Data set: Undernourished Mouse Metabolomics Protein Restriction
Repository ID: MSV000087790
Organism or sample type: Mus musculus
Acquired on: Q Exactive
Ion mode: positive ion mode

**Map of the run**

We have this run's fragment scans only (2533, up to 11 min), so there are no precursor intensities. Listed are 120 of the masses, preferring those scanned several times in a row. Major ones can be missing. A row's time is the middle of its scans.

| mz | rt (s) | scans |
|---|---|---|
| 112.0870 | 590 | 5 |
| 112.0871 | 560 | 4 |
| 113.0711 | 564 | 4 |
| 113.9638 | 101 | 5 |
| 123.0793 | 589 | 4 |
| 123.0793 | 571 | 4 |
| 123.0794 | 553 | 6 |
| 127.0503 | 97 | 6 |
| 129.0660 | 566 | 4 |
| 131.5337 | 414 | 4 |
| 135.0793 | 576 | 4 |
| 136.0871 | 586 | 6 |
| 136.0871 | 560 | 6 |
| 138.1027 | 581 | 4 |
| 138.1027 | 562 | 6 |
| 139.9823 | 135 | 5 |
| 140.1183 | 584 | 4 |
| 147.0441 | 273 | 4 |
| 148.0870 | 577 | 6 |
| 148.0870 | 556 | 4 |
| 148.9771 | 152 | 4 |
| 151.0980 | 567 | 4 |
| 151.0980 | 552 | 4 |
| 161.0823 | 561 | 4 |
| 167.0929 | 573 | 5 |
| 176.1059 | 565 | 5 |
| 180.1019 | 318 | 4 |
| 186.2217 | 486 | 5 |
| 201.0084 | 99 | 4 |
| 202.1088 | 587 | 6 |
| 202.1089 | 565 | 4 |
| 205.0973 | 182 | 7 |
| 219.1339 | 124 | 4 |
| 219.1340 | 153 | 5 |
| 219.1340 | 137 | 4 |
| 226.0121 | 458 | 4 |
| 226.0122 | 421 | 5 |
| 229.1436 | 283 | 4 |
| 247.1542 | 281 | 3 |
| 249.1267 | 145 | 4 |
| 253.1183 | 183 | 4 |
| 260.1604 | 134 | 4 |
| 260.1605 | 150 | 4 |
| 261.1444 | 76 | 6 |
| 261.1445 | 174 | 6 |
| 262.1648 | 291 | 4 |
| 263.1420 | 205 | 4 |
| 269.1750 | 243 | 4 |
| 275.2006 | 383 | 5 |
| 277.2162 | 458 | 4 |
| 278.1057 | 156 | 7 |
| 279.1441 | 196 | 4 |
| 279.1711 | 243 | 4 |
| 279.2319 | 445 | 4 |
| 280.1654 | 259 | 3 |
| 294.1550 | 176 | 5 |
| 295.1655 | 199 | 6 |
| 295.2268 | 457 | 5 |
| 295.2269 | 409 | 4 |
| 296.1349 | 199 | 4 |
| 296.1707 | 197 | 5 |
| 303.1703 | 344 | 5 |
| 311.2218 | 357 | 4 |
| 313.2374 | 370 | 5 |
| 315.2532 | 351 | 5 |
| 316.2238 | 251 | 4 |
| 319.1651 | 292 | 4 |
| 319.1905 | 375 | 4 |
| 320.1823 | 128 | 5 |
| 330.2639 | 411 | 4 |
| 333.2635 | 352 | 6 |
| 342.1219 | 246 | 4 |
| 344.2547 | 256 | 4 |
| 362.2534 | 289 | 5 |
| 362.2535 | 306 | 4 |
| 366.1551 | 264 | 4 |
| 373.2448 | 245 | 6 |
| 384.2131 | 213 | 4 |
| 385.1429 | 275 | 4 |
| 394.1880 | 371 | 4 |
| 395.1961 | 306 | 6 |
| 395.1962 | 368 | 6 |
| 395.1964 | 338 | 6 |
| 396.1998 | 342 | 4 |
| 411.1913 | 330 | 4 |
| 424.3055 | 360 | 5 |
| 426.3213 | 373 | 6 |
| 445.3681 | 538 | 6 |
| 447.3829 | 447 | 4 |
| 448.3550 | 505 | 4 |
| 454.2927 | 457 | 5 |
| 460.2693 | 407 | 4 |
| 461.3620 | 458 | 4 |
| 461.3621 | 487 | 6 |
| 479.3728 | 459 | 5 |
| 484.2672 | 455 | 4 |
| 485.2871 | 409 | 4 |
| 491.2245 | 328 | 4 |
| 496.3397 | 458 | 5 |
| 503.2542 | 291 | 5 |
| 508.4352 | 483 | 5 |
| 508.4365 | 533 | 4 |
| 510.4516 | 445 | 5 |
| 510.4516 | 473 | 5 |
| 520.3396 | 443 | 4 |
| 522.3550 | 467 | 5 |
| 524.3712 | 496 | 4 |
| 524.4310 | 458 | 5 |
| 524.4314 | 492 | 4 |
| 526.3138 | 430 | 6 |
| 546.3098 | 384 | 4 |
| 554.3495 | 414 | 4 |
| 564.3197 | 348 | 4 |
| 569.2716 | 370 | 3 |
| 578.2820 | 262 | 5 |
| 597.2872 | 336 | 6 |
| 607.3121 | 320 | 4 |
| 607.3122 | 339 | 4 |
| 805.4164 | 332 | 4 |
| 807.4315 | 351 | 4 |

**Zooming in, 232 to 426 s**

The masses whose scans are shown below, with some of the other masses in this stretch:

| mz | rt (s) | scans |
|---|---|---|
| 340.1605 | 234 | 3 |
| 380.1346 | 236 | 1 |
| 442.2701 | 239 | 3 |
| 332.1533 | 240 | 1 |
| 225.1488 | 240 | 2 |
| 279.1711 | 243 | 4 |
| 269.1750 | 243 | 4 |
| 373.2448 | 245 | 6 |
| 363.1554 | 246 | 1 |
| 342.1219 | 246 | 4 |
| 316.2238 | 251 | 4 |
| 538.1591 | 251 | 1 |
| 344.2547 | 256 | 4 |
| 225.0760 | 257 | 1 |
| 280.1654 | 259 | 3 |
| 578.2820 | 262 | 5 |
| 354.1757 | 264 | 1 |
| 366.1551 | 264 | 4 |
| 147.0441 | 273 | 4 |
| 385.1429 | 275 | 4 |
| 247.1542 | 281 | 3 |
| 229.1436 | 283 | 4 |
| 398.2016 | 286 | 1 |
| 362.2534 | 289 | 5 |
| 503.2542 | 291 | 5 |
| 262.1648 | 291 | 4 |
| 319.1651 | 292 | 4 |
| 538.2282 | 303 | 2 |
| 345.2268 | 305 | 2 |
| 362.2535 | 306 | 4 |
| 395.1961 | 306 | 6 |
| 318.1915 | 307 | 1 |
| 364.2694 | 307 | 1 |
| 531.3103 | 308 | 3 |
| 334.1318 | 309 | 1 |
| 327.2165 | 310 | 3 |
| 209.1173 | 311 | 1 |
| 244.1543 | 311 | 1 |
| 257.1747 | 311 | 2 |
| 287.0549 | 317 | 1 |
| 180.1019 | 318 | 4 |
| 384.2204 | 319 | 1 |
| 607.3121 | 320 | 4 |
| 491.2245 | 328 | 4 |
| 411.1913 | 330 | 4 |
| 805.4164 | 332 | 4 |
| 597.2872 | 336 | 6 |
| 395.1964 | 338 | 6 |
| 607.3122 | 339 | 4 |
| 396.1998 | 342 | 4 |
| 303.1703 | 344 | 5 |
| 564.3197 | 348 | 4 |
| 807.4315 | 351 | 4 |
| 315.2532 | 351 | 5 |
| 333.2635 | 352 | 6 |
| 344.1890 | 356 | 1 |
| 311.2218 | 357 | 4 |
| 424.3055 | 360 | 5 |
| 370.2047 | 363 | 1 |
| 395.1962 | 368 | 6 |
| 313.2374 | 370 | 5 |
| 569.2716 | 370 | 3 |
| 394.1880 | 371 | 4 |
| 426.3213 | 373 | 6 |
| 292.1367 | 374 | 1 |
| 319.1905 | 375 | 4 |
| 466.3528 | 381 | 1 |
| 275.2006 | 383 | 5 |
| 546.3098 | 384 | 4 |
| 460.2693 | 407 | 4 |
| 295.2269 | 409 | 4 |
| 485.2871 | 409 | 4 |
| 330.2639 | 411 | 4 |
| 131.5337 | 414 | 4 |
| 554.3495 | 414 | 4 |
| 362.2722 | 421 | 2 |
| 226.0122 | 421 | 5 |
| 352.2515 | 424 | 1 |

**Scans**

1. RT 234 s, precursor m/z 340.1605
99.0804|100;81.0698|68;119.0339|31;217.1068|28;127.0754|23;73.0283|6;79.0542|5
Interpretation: Ion C13H26NO9+, likely [M+NH4]+ of C13H22O9; structure open. Confidence 0.84.
Peak formulas, by exact mass:
  217.1068: C10H17O5+
  127.0754: C7H11O2+
  119.0339: C4H7O4+
  99.0804: C6H11O+
  81.0698: C6H9+
  79.0542: C6H7+
  73.0283: C3H5O2+

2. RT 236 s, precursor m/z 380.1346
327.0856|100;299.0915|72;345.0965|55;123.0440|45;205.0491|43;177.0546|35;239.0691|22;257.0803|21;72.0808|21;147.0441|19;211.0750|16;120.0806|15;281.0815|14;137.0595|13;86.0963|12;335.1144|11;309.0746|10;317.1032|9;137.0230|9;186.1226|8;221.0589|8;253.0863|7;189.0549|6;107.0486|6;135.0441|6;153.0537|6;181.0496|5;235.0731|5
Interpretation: Composition C18H22NO8+; not identified further. Confidence 0.97.
Peak formulas, by exact mass:
  345.0965: C18H17O7+
  327.0856: C18H15O6+
  309.0746: C18H13O5+
  299.0915: C17H15O5+
  281.0815: C17H13O4+
  257.0803: C15H13O4+
  253.0863: C16H13O3+
  239.0691: C15H11O3+
  221.0589: C15H9O2+
  211.0750: C14H11O2+
  205.0491: C11H9O4+
  189.0549: C11H9O3+
  181.0496: C9H9O4+
  177.0546: C10H9O3+
  153.0537: C8H9O3+
  147.0441: C9H7O2+
  137.0595: C8H9O2+
  137.0230: C7H5O3+
  135.0441: C8H7O2+
  123.0440: C7H7O2+
  107.0486: C7H7O+

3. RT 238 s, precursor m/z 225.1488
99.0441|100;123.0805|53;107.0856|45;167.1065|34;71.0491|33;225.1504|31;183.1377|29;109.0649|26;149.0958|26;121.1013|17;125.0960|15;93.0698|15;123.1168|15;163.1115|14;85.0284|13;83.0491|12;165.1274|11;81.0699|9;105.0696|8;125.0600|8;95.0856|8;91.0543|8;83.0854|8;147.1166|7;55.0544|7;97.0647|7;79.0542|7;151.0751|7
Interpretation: Composition C13H21O3+; not identified further. Confidence 1.00.
Peak formulas, by exact mass:
  225.1504: C13H21O3+ (precursor)
  183.1377: C11H19O2+
  167.1065: C10H15O2+
  165.1274: C11H17O+
  163.1115: C11H15O+
  151.0751: C9H11O2+
  149.0958: C10H13O+
  147.1166: C11H15+
  125.0960: C8H13O+
  125.0600: C7H9O2+
  123.1168: C9H15+
  123.0805: C8H11O+
  121.1013: C9H13+
  109.0649: C7H9O+
  107.0856: C8H11+
  105.0696: C8H9+
  99.0441: C5H7O2+
  97.0647: C6H9O+
  95.0856: C7H11+
  93.0698: C7H9+
  91.0543: C7H7+
  85.0284: C4H5O2+
  83.0854: C6H11+
  83.0491: C5H7O+
  81.0699: C6H9+
  79.0542: C6H7+
  71.0491: C4H7O+
  55.0544: C4H7+

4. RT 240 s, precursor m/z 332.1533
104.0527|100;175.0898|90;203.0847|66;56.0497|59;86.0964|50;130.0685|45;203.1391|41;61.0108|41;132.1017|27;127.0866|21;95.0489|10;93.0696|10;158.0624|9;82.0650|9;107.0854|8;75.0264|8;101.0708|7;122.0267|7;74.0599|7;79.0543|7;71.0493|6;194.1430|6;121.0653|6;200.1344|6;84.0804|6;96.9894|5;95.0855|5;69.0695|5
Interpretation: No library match. No confident formula. Low-mass fragments fit 132.1017 C6H14NO2+, 127.0866 C6H11N2O+, 121.0653 C8H9O+, 107.0854 C8H11+, 101.0708 C4H9N2O+, 95.0489 C6H7O+, 93.0696 C7H9+, 86.0964 C5H12N+, 84.0804 C5H10N+, 82.0650 C5H8N+, 79.0543 C6H7+, 74.0599 C3H8NO+, 71.0493 C4H7O+, 56.0497 C3H6N+.

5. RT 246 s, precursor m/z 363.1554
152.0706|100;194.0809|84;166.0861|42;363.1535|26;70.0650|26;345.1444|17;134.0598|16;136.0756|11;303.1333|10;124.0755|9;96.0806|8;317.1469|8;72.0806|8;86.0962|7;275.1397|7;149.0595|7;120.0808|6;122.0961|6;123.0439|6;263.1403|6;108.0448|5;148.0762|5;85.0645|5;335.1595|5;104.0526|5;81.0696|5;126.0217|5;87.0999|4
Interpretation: Ion C18H23N2O6+, likely [M+H]+ of C18H22N2O6; structure open. Confidence 0.80.
Peak formulas, by exact mass:
  363.1535: C18H23N2O6+ (precursor)
  345.1444: C18H21N2O5+
  335.1595: C17H23N2O5+
  303.1333: C16H19N2O4+
  275.1397: C15H19N2O3+
  194.0809: C10H12NO3+
  166.0861: C9H12NO2+
  152.0706: C8H10NO2+
  149.0595: C9H9O2+
  148.0762: C9H10NO+
  136.0756: C8H10NO+
  134.0598: C8H8NO+
  124.0755: C7H10NO+
  123.0439: C7H7O2+
  122.0961: C8H12N+
  120.0808: C8H10N+
  108.0448: C6H6NO+
  96.0806: C6H10N+
  86.0962: C5H12N+
  85.0645: C5H9O+
  81.0696: C6H9+
  72.0806: C4H10N+
  70.0650: C4H8N+

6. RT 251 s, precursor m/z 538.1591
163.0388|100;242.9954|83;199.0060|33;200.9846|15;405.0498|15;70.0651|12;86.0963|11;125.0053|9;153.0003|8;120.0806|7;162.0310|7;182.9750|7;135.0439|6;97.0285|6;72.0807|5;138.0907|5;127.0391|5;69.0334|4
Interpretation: Ion C21H32NO13S+, likely [M+NH4]+ of C21H28O13S; structure open. Confidence 0.93. Likely class: Cinnamic acids and derivatives.
Peak formulas, by exact mass:
  405.0498: C15H17O11S+
  242.9954: C9H7O6S+
  200.9846: C7H5O5S+
  199.0060: C8H7O4S+
  163.0388: C9H7O3+
  153.0003: C7H5O2S+
  135.0439: C8H7O2+
  127.0391: C6H7O3+
  125.0053: C6H5OS+
  97.0285: C5H5O2+
  69.0334: C4H5O+

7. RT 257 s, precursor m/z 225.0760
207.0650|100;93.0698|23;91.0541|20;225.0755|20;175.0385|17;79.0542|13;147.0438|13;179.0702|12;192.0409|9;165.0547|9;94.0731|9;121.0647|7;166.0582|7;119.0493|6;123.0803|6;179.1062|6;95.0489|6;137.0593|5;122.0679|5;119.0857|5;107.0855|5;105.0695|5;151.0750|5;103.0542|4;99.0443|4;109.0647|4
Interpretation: Ion C11H13O5+, likely [M+H]+ of C11H12O5; structure open. Confidence 1.00.
Peak formulas, by exact mass:
  225.0755: C11H13O5+ (precursor)
  207.0650: C11H11O4+
  179.0702: C10H11O3+
  175.0385: C10H7O3+
  165.0547: C9H9O3+
  151.0750: C9H11O2+
  147.0438: C9H7O2+
  137.0593: C8H9O2+
  123.0803: C8H11O+
  121.0647: C8H9O+
  119.0857: C9H11+
  119.0493: C8H7O+
  109.0647: C7H9O+
  107.0855: C8H11+
  105.0695: C8H9+
  103.0542: C8H7+
  99.0443: C5H7O2+
  95.0489: C6H7O+
  93.0698: C7H9+
  91.0541: C7H7+
  79.0542: C6H7+
Chance of each structure for C11H12O5 [M+H]+:
  Sinapic acid, COc1cc(C=CC(=O)O)cc(OC)c1O: 0.20
  3-(4-hydroxy-2,5-dimethoxyphenyl)prop-2-enoic acid, COc1cc(C=CC(=O)O)c(OC)cc1O: 0.12
  3-(3-hydroxy-4,5-dimethoxyphenyl)prop-2-enoic acid, COc1cc(C=CC(=O)O)cc(O)c1OC: 0.04
  Phomotone, COc1c(C)cc(CO)c2c1C(=O)OC2O: 0.03
  something else: 0.61

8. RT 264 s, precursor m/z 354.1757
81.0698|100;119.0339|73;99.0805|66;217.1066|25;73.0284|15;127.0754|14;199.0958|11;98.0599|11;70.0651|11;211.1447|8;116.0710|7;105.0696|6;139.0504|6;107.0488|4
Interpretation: Best ion formula, uncertain: C14H28NO9+. Confidence 0.76.
Peak formulas, by exact mass:
  217.1066: C10H17O5+
  127.0754: C7H11O2+
  119.0339: C4H7O4+
  116.0710: C5H10NO2+
  107.0488: C7H7O+
  105.0696: C8H9+
  99.0805: C6H11O+
  98.0599: C5H8NO+
  81.0698: C6H9+
  73.0284: C3H5O2+
  70.0651: C4H8N+

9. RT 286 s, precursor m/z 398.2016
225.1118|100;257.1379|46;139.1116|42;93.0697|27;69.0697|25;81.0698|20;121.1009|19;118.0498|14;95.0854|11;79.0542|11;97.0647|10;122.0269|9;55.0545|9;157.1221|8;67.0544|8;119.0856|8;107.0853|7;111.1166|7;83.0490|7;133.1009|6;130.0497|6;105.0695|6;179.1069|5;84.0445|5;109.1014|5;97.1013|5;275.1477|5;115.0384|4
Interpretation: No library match. No confident formula. Low-mass fragments fit 157.1221 C9H17O2+, 139.1116 C9H15O+, 133.1009 C10H13+, 130.0497 C5H8NO3+, 121.1009 C9H13+, 119.0856 C9H11+, 118.0498 C4H8NO3+, 111.1166 C8H15+, 107.0853 C8H11+, 105.0695 C8H9+, 97.0647 C6H9O+, 95.0854 C7H11+, 93.0697 C7H9+, 84.0445 C4H6NO+, 83.0490 C5H7O+, 81.0698 C6H9+, 79.0542 C6H7+, 69.0697 C5H9+, 67.0544 C5H7+, 55.0545 C4H7+.

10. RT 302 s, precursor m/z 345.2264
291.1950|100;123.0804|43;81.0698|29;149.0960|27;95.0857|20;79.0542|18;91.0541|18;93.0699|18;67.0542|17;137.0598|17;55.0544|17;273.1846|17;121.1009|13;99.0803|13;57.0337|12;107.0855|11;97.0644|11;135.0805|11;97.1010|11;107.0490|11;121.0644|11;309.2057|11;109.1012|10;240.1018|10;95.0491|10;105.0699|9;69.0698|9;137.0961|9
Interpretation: Ion C18H33O6+, likely [M+H]+ of C18H32O6; structure open. Confidence 0.89.
Peak formulas, by exact mass:
  309.2057: C18H29O4+
  291.1950: C18H27O3+
  273.1846: C18H25O2+
  149.0960: C10H13O+
  137.0961: C9H13O+
  137.0598: C8H9O2+
  135.0805: C9H11O+
  123.0804: C8H11O+
  121.1009: C9H13+
  121.0644: C8H9O+
  109.1012: C8H13+
  107.0855: C8H11+
  107.0490: C7H7O+
  105.0699: C8H9+
  99.0803: C6H11O+
  97.1010: C7H13+
  97.0644: C6H9O+
  95.0857: C7H11+
  95.0491: C6H7O+
  93.0699: C7H9+
  91.0541: C7H7+
  81.0698: C6H9+
  79.0542: C6H7+
  69.0698: C5H9+
  67.0542: C5H7+
  57.0337: C3H5O+
  55.0544: C4H7+
Chance of each structure for C18H32O6 [M+H]+:
  delta14-10-PhytoF, CCC(O)C=CC1OC(C(O)CCCCCCCC(=O)O)CC1O: 0.07
  FA 18:2+4O, CCC(O)C1CC(O)C(C=CC(O)CCCCCCCC(=O)O)O1: 0.06
  delta10-13-PhytoF, CCC1OC(C(O)C=CC(O)CCCCCCCC(=O)O)CC1O: 0.04
  delta14-9-PhytoF, CCC(O)C=CC(O)C1CC(O)C(CCCCCCCC(=O)O)O1: 0.04
  something else: 0.79

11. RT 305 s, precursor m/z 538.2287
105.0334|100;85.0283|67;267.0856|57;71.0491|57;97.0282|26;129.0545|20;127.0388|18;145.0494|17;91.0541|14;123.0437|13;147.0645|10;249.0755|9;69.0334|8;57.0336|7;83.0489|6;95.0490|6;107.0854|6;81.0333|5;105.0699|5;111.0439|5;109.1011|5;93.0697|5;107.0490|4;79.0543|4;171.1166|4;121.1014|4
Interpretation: Ion C26H36NO11+, likely [M+NH4]+ of C26H32O11; structure open. Confidence 0.99.
Peak formulas, by exact mass:
  267.0856: C13H15O6+
  249.0755: C13H13O5+
  171.1166: C13H15+
  147.0645: C6H11O4+
  145.0494: C6H9O4+
  129.0545: C6H9O3+
  127.0388: C6H7O3+
  123.0437: C7H7O2+
  121.1014: C9H13+
  111.0439: C6H7O2+
  109.1011: C8H13+
  107.0854: C8H11+
  107.0490: C7H7O+
  105.0699: C8H9+
  105.0334: C7H5O+
  97.0282: C5H5O2+
  95.0490: C6H7O+
  93.0697: C7H9+
  91.0541: C7H7+
  85.0283: C4H5O2+
  83.0489: C5H7O+
  81.0333: C5H5O+
  79.0543: C6H7+
  71.0491: C4H7O+
  69.0334: C4H5O+
  57.0336: C3H5O+

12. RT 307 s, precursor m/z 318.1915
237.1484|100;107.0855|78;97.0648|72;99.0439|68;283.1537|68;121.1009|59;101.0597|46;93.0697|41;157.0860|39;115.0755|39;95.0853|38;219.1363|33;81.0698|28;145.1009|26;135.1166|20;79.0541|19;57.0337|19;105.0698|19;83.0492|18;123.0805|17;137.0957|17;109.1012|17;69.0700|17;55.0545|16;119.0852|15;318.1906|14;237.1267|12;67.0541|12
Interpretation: Best ion formula, uncertain: C15H28NO6+. Confidence 0.89.
Peak formulas, by exact mass:
  318.1906: C15H28NO6+ (precursor)
  283.1537: C15H23O5+
  237.1484: C14H21O3+
  157.0860: C8H13O3+
  145.1009: C11H13+
  137.0957: C9H13O+
  135.1166: C10H15+
  123.0805: C8H11O+
  121.1009: C9H13+
  119.0852: C9H11+
  115.0755: C6H11O2+
  109.1012: C8H13+
  107.0855: C8H11+
  105.0698: C8H9+
  101.0597: C5H9O2+
  99.0439: C5H7O2+
  97.0648: C6H9O+
  95.0853: C7H11+
  93.0697: C7H9+
  83.0492: C5H7O+
  81.0698: C6H9+
  79.0541: C6H7+
  69.0700: C5H9+
  67.0541: C5H7+
  57.0337: C3H5O+
  55.0545: C4H7+

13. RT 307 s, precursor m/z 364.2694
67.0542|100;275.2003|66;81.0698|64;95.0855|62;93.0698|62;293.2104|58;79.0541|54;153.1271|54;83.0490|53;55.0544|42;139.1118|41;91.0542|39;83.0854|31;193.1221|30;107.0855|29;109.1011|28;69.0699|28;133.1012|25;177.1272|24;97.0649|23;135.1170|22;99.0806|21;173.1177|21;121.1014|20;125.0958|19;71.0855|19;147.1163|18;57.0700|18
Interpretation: Ion C18H38NO6+, likely [M+NH4]+ of C18H34O6; structure open. Confidence 0.99.
Peak formulas, by exact mass:
  293.2104: C18H29O3+
  275.2003: C18H27O2+
  193.1221: C12H17O2+
  177.1272: C12H17O+
  173.1177: C9H17O3+
  153.1271: C10H17O+
  147.1163: C11H15+
  139.1118: C9H15O+
  135.1170: C10H15+
  133.1012: C10H13+
  125.0958: C8H13O+
  121.1014: C9H13+
  109.1011: C8H13+
  107.0855: C8H11+
  99.0806: C6H11O+
  97.0649: C6H9O+
  95.0855: C7H11+
  93.0698: C7H9+
  91.0542: C7H7+
  83.0854: C6H11+
  83.0490: C5H7O+
  81.0698: C6H9+
  79.0541: C6H7+
  71.0855: C5H11+
  69.0699: C5H9+
  67.0542: C5H7+
  57.0700: C4H9+
  55.0544: C4H7+

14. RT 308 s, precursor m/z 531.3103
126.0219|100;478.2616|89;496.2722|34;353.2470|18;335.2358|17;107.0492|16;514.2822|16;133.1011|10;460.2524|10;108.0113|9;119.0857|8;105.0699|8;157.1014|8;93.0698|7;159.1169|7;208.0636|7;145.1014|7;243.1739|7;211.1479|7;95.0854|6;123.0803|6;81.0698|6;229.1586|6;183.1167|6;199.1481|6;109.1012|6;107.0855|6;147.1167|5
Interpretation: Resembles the [M+NH4]+ spectrum of a known compound (CC(CCC(=O)O)C1CCC2C3C(O)CC4CC(NCCS(=O)(=O)O)CCC4(C)C3CCC12C, m/z 517.3306); the precursor differs by +O -H2. Likely C26H43NO7S, observed as [M+NH4]+. Treat the relationship as a lead only.
Peak formulas, by exact mass:
  514.2822: C26H44NO7S+
  496.2722: C26H42NO6S+
  478.2616: C26H40NO5S+
  460.2524: C26H38NO4S+
  229.1586: C16H21O+
  211.1479: C16H19+
  199.1481: C15H19+
  159.1169: C12H15+
  147.1167: C11H15+
  145.1014: C11H13+
  133.1011: C10H13+
  126.0219: C2H8NO3S+
  123.0803: C8H11O+
  119.0857: C9H11+
  109.1012: C8H13+
  108.0113: C2H6NO2S+
  107.0855: C8H11+
  107.0492: C7H7O+
  105.0699: C8H9+
  95.0854: C7H11+
  93.0698: C7H9+
  81.0698: C6H9+

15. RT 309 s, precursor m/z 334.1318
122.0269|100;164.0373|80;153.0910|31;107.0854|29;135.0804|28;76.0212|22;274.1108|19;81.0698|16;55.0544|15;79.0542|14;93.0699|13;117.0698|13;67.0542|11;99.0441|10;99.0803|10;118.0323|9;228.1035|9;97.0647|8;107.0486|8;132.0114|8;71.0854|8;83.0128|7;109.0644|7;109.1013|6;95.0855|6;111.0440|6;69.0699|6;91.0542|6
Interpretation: Ion C14H24NO6S+, likely [M+H]+ of C14H23NO6S; structure open. Confidence 0.94. Likely class: Carboxylic acids and derivatives.
Peak formulas, by exact mass:
  274.1108: C12H20NO4S+
  164.0373: C5H10NO3S+
  153.0910: C9H13O2+
  135.0804: C9H11O+
  132.0114: C4H6NO2S+
  122.0269: C3H8NO2S+
  118.0323: C4H8NOS+
  117.0698: C9H9+
  111.0440: C6H7O2+
  109.1013: C8H13+
  109.0644: C7H9O+
  107.0854: C8H11+
  107.0486: C7H7O+
  99.0803: C6H11O+
  99.0441: C5H7O2+
  97.0647: C6H9O+
  95.0855: C7H11+
  93.0699: C7H9+
  91.0542: C7H7+
  83.0128: C4H3O2+
  81.0698: C6H9+
  79.0542: C6H7+
  76.0212: C2H6NS+
  71.0854: C5H11+
  69.0699: C5H9+
  67.0542: C5H7+
  55.0544: C4H7+
Chance of each structure for C14H23NO6S [M+H]+:
  CC(=O)NC(CSC1CC(=O)OC1CCCCCO)C(=O)O: 0.08
  CCCCC(O)C1OC(=O)CC1SCC(NC(C)=O)C(=O)O (in silico): 0.03
  something else: 0.89

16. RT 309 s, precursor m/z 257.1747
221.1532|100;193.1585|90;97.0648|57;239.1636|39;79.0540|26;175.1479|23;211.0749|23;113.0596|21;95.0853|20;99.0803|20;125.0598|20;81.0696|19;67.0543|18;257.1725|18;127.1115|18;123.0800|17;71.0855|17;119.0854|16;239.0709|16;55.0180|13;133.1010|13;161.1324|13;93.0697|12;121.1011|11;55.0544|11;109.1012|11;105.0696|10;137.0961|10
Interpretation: Ion C14H25O4+, likely [M+H]+ of C14H24O4; structure open. Confidence 0.92.
Peak formulas, by exact mass:
  257.1725: C14H25O4+ (precursor)
  239.1636: C14H23O3+
  221.1532: C14H21O2+
  193.1585: C13H21O+
  175.1479: C13H19+
  161.1324: C12H17+
  137.0961: C9H13O+
  133.1010: C10H13+
  127.1115: C8H15O+
  125.0598: C7H9O2+
  123.0800: C8H11O+
  121.1011: C9H13+
  119.0854: C9H11+
  113.0596: C6H9O2+
  109.1012: C8H13+
  105.0696: C8H9+
  99.0803: C6H11O+
  97.0648: C6H9O+
  95.0853: C7H11+
  93.0697: C7H9+
  81.0696: C6H9+
  79.0540: C6H7+
  71.0855: C5H11+
  67.0543: C5H7+
  55.0544: C4H7+
  55.0180: C3H3O+

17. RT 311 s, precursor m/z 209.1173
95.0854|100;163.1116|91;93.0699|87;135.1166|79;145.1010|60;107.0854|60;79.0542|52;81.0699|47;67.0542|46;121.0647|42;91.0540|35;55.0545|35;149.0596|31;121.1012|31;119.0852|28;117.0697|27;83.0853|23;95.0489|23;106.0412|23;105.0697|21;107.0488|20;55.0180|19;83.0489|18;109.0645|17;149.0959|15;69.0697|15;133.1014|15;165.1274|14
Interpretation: Composition C12H17O3+; not identified further. Confidence 1.00.
Peak formulas, by exact mass:
  165.1274: C11H17O+
  163.1116: C11H15O+
  149.0959: C10H13O+
  149.0596: C9H9O2+
  145.1010: C11H13+
  135.1166: C10H15+
  133.1014: C10H13+
  121.1012: C9H13+
  121.0647: C8H9O+
  119.0852: C9H11+
  117.0697: C9H9+
  109.0645: C7H9O+
  107.0854: C8H11+
  107.0488: C7H7O+
  106.0412: C7H6O+•
  105.0697: C8H9+
  95.0854: C7H11+
  95.0489: C6H7O+
  93.0699: C7H9+
  91.0540: C7H7+
  83.0853: C6H11+
  83.0489: C5H7O+
  81.0699: C6H9+
  79.0542: C6H7+
  69.0697: C5H9+
  67.0542: C5H7+
  55.0545: C4H7+
  55.0180: C3H3O+

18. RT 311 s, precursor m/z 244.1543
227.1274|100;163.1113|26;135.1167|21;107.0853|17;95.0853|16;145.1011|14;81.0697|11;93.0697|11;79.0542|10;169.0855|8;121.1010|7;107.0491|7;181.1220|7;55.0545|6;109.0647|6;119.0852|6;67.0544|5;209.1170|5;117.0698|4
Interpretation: Composition C12H22NO4+; not identified further. Confidence 1.00.
Peak formulas, by exact mass:
  227.1274: C12H19O4+
  209.1170: C12H17O3+
  181.1220: C11H17O2+
  169.0855: C9H13O3+
  163.1113: C11H15O+
  145.1011: C11H13+
  135.1167: C10H15+
  121.1010: C9H13+
  119.0852: C9H11+
  117.0698: C9H9+
  109.0647: C7H9O+
  107.0853: C8H11+
  107.0491: C7H7O+
  95.0853: C7H11+
  93.0697: C7H9+
  81.0697: C6H9+
  79.0542: C6H7+
  67.0544: C5H7+
  55.0545: C4H7+

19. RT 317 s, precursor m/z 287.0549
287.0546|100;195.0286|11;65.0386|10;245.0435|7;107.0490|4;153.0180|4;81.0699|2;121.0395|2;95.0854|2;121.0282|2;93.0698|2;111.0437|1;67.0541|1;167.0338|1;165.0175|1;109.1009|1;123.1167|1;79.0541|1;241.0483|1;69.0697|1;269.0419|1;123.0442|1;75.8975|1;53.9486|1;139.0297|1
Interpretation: Composition C15H11O6+; not identified further. Confidence 1.00.
Peak formulas, by exact mass:
  287.0546: C15H11O6+ (precursor)
  245.0435: C13H9O5+
  195.0286: C9H7O5+
  167.0338: C8H7O4+
  165.0175: C8H5O4+
  153.0180: C7H5O4+
  123.0442: C7H7O2+
  121.0282: C7H5O2+
  107.0490: C7H7O+
  65.0386: C5H5+

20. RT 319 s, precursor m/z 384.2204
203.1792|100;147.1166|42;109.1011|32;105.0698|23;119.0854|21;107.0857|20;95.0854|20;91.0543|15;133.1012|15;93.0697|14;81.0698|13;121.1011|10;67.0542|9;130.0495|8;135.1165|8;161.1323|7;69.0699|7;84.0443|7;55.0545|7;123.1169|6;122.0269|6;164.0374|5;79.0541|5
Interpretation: Precursor ion composition C20H34NO4S+; no structure assigned.
Peak formulas, by exact mass:
  203.1792: C15H23+
  164.0374: C5H10NO3S+
  161.1323: C12H17+
  147.1166: C11H15+
  135.1165: C10H15+
  133.1012: C10H13+
  130.0495: C5H8NO3+
  123.1169: C9H15+
  122.0269: C3H8NO2S+
  121.1011: C9H13+
  119.0854: C9H11+
  109.1011: C8H13+
  107.0857: C8H11+
  105.0698: C8H9+
  95.0854: C7H11+
  93.0697: C7H9+
  91.0543: C7H7+
  84.0443: C4H6NO+
  81.0698: C6H9+
  79.0541: C6H7+
  69.0699: C5H9+
  67.0542: C5H7+
  55.0545: C4H7+

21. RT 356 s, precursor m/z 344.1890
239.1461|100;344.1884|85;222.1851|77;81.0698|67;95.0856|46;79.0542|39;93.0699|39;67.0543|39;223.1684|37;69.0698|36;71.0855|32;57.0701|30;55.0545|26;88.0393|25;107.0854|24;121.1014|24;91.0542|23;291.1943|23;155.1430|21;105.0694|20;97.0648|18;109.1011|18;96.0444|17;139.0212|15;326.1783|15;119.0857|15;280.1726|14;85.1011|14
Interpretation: Best ion formula, uncertain: C17H30NO4S+. Confidence 0.69.
Peak formulas, by exact mass:
  344.1884: C17H30NO4S+ (precursor)
  326.1783: C17H28NO3S+
  280.1726: C16H26NOS+
  239.1461: C14H23OS+
  223.1684: C14H23O2+
  222.1851: C14H24NO+
  155.1430: C10H19O+
  139.0212: C7H7OS+
  121.1014: C9H13+
  119.0857: C9H11+
  109.1011: C8H13+
  107.0854: C8H11+
  105.0694: C8H9+
  97.0648: C6H9O+
  96.0444: C5H6NO+
  95.0856: C7H11+
  93.0699: C7H9+
  91.0542: C7H7+
  88.0393: C3H6NO2+
  85.1011: C6H13+
  81.0698: C6H9+
  79.0542: C6H7+
  71.0855: C5H11+
  69.0698: C5H9+
  67.0543: C5H7+
  57.0701: C4H9+
  55.0545: C4H7+

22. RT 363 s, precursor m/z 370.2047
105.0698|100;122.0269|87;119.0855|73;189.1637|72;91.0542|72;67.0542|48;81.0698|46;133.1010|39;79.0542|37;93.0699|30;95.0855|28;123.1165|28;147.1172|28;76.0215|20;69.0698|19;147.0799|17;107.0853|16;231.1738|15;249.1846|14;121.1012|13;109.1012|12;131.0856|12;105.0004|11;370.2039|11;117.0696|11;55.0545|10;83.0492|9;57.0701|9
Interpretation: Ion C19H32NO4S+, likely [M+H]+ of C19H31NO4S; structure open. Confidence 0.92.
Peak formulas, by exact mass:
  370.2039: C19H32NO4S+ (precursor)
  249.1846: C16H25O2+
  231.1738: C16H23O+
  189.1637: C14H21+
  147.1172: C11H15+
  147.0799: C10H11O+
  133.1010: C10H13+
  131.0856: C10H11+
  123.1165: C9H15+
  122.0269: C3H8NO2S+
  121.1012: C9H13+
  119.0855: C9H11+
  117.0696: C9H9+
  109.1012: C8H13+
  107.0853: C8H11+
  105.0698: C8H9+
  105.0004: C3H5O2S+
  95.0855: C7H11+
  93.0699: C7H9+
  91.0542: C7H7+
  83.0492: C5H7O+
  81.0698: C6H9+
  79.0542: C6H7+
  76.0215: C2H6NS+
  69.0698: C5H9+
  67.0542: C5H7+
  57.0701: C4H9+
  55.0545: C4H7+
Chance of each structure for C19H31NO4S [M+H]+:
  CCCCCCCC=CC=CC=CC(CC(=O)O)SCC(N)C(=O)O (in silico): 0.14
  something else: 0.86

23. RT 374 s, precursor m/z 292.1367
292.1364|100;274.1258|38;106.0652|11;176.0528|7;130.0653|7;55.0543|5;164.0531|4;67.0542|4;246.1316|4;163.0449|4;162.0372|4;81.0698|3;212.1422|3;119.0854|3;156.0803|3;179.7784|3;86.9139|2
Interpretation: Ion C16H22NO2S+, likely [M+H]+ of C16H21NO2S; structure open. Confidence 0.81.
Peak formulas, by exact mass:
  292.1364: C16H22NO2S+ (precursor)
  274.1258: C16H20NOS+
  246.1316: C15H20NS+
  176.0528: C10H10NS+
  164.0531: C9H10NS+
  163.0449: C9H9NS+•
  162.0372: C9H8NS+
  156.0803: C11H10N+
  130.0653: C9H8N+
  119.0854: C9H11+
  106.0652: C7H8N+
  81.0698: C6H9+
  67.0542: C5H7+
  55.0543: C4H7+

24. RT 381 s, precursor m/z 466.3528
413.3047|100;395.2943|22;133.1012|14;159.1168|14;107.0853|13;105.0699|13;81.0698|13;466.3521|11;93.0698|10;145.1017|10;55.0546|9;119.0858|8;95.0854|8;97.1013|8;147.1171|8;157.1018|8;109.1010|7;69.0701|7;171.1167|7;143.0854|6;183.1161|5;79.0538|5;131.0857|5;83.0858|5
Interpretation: Level 3: related to the [M+NH4]+ ion of 3-Dehydrocholic acid, CC(CCC(=O)O)C1CCC2C3C(O)CC4CC(=O)CCC4(C)C3CC(O)C12C, with +C3H6 (+42.0470 Da). So [M+NH4]+ of C27H44O5. Treat the relationship as a lead only.
Peak formulas, by exact mass:
  466.3521: C27H48NO5+ (precursor)
  413.3047: C27H41O3+
  395.2943: C27H39O2+
  183.1161: C14H15+
  171.1167: C13H15+
  159.1168: C12H15+
  157.1018: C12H13+
  147.1171: C11H15+
  145.1017: C11H13+
  143.0854: C11H11+
  133.1012: C10H13+
  131.0857: C10H11+
  119.0858: C9H11+
  109.1010: C8H13+
  107.0853: C8H11+
  105.0699: C8H9+
  97.1013: C7H13+
  95.0854: C7H11+
  93.0698: C7H9+
  81.0698: C6H9+
  79.0538: C6H7+
  55.0546: C4H7+

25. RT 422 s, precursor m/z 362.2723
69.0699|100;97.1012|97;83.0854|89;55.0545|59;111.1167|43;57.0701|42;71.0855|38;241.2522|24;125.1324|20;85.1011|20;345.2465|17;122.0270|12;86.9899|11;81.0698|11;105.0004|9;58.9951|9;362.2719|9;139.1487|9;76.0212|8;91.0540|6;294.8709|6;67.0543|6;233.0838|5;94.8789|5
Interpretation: Ion C19H40NO3S+, likely [M+H]+ of C19H39NO3S; structure open. Confidence 0.99. Likely class: Carboxylic acids and derivatives.
Peak formulas, by exact mass:
  362.2719: C19H40NO3S+ (precursor)
  345.2465: C19H37O3S+
  241.2522: C16H33O+
  139.1487: C10H19+
  125.1324: C9H17+
  122.0270: C3H8NO2S+
  111.1167: C8H15+
  105.0004: C3H5O2S+
  97.1012: C7H13+
  91.0540: C7H7+
  86.9899: C3H3OS+
  85.1011: C6H13+
  83.0854: C6H11+
  81.0698: C6H9+
  76.0212: C2H6NS+
  71.0855: C5H11+
  69.0699: C5H9+
  67.0543: C5H7+
  58.9951: C2H3S+
  57.0701: C4H9+
  55.0545: C4H7+

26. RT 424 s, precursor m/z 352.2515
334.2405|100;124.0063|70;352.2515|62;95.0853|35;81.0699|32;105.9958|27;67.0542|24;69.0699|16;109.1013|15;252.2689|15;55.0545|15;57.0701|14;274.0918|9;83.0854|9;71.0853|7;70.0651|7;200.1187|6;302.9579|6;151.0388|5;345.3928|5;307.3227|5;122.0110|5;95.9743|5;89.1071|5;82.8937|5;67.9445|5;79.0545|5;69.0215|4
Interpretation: Ion C17H38NO4S+, likely [M+H]+ of C17H37NO4S; structure open. Confidence 0.94. Likely class: Organic sulfonic acids and derivatives.
Peak formulas, by exact mass:
  352.2515: C17H38NO4S+ (precursor)
  334.2405: C17H36NO3S+
  252.2689: C17H34N+
  124.0063: C2H6NO3S+
  109.1013: C8H13+
  105.9958: C2H4NO2S+
  95.0853: C7H11+
  83.0854: C6H11+
  81.0699: C6H9+
  79.0545: C6H7+
  71.0853: C5H11+
  70.0651: C4H8N+
  69.0699: C5H9+
  67.0542: C5H7+
  57.0701: C4H9+
  55.0545: C4H7+

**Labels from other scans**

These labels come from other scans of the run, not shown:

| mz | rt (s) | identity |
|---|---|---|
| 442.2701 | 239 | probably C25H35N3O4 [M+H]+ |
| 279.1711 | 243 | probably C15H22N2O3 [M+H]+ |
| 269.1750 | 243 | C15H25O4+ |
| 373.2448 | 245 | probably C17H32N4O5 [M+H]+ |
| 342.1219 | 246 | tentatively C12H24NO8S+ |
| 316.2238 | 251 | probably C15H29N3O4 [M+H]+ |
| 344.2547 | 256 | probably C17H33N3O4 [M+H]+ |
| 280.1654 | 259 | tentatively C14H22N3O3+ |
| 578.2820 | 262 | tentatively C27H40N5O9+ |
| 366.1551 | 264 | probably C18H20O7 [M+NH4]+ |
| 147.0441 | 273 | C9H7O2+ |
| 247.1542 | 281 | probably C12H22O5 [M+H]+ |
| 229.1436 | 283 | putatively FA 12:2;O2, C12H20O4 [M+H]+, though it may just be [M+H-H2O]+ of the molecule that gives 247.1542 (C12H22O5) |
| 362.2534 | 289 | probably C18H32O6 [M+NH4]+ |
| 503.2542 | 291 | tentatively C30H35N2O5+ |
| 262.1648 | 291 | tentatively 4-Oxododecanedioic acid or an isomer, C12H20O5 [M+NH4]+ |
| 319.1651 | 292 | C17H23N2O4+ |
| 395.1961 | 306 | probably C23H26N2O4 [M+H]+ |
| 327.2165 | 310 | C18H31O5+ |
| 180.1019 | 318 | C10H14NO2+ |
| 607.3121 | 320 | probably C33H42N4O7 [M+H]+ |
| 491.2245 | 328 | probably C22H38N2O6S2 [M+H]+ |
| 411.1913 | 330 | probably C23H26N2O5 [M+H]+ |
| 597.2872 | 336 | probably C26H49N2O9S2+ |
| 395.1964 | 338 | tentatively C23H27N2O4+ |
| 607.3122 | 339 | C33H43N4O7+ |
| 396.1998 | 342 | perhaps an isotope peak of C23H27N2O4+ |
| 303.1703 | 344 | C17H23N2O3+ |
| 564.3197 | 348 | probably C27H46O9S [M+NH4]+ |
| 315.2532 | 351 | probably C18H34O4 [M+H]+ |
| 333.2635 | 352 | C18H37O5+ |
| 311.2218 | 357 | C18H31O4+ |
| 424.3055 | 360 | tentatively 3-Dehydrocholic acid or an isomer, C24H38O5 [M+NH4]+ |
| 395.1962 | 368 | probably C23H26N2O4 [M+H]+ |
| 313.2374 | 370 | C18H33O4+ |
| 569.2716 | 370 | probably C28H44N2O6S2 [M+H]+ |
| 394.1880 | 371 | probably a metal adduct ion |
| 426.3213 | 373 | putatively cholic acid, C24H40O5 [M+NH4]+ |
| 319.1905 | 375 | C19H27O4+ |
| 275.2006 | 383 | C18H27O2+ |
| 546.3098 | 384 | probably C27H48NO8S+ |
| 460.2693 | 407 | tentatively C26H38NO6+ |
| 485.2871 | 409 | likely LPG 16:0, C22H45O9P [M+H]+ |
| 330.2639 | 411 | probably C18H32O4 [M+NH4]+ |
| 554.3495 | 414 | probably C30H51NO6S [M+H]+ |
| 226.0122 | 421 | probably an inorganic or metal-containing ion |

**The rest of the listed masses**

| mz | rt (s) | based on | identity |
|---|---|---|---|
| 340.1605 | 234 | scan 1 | probably C13H22O9 [M+NH4]+ |
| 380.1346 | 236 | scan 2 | C18H22NO8+ |
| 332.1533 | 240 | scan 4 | unknown |
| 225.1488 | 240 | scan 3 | C13H21O3+ |
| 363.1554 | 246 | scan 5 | probably C18H22N2O6 [M+H]+ |
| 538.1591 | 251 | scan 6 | probably C21H28O13S [M+NH4]+ |
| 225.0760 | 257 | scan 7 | probably C11H12O5 [M+H]+ |
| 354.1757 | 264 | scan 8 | tentatively C14H28NO9+ |
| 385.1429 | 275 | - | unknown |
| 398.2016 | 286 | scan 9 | unknown |
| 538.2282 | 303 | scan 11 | probably C26H32O11 [M+NH4]+ |
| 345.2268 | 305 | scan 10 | probably C18H32O6 [M+H]+ |
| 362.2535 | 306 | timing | probably [M+NH4]+ of the molecule that gives 345.2268 (C18H32O6) |
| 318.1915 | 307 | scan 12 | tentatively C15H28NO6+ |
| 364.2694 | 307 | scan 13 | probably C18H34O6 [M+NH4]+ |
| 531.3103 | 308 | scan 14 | probably C26H43NO7S [M+NH4]+ |
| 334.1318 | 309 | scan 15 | probably C14H23NO6S [M+H]+ |
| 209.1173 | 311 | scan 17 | C12H17O3+ |
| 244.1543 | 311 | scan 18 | C12H22NO4+ |
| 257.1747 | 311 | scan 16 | probably C14H24O4 [M+H]+ |
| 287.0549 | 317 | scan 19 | C15H11O6+ |
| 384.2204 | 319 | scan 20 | C20H34NO4S+ |
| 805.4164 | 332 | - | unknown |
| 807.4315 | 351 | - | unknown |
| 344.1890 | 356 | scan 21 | tentatively C17H30NO4S+ |
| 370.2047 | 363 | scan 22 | probably C19H31NO4S [M+H]+ |
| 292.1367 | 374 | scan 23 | probably C16H21NO2S [M+H]+ |
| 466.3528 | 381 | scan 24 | probably C27H44O5 [M+NH4]+ |
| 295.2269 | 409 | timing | probably [M+H-H2O]+ of the molecule that gives 330.2639 (C18H32O4) |
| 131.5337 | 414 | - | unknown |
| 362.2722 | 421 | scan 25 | probably C19H39NO3S [M+H]+ |
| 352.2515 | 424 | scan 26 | probably C17H37NO4S [M+H]+ |

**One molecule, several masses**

- At 305 s, 2 masses probably come from one molecule, C18H32O6: 345.2268 [M+H]+ and 362.2535 [M+NH4]+.
- At 411 s, 2 masses probably come from one molecule, C18H32O4: 330.2639 [M+NH4]+ and 295.2269 [M+H-H2O]+.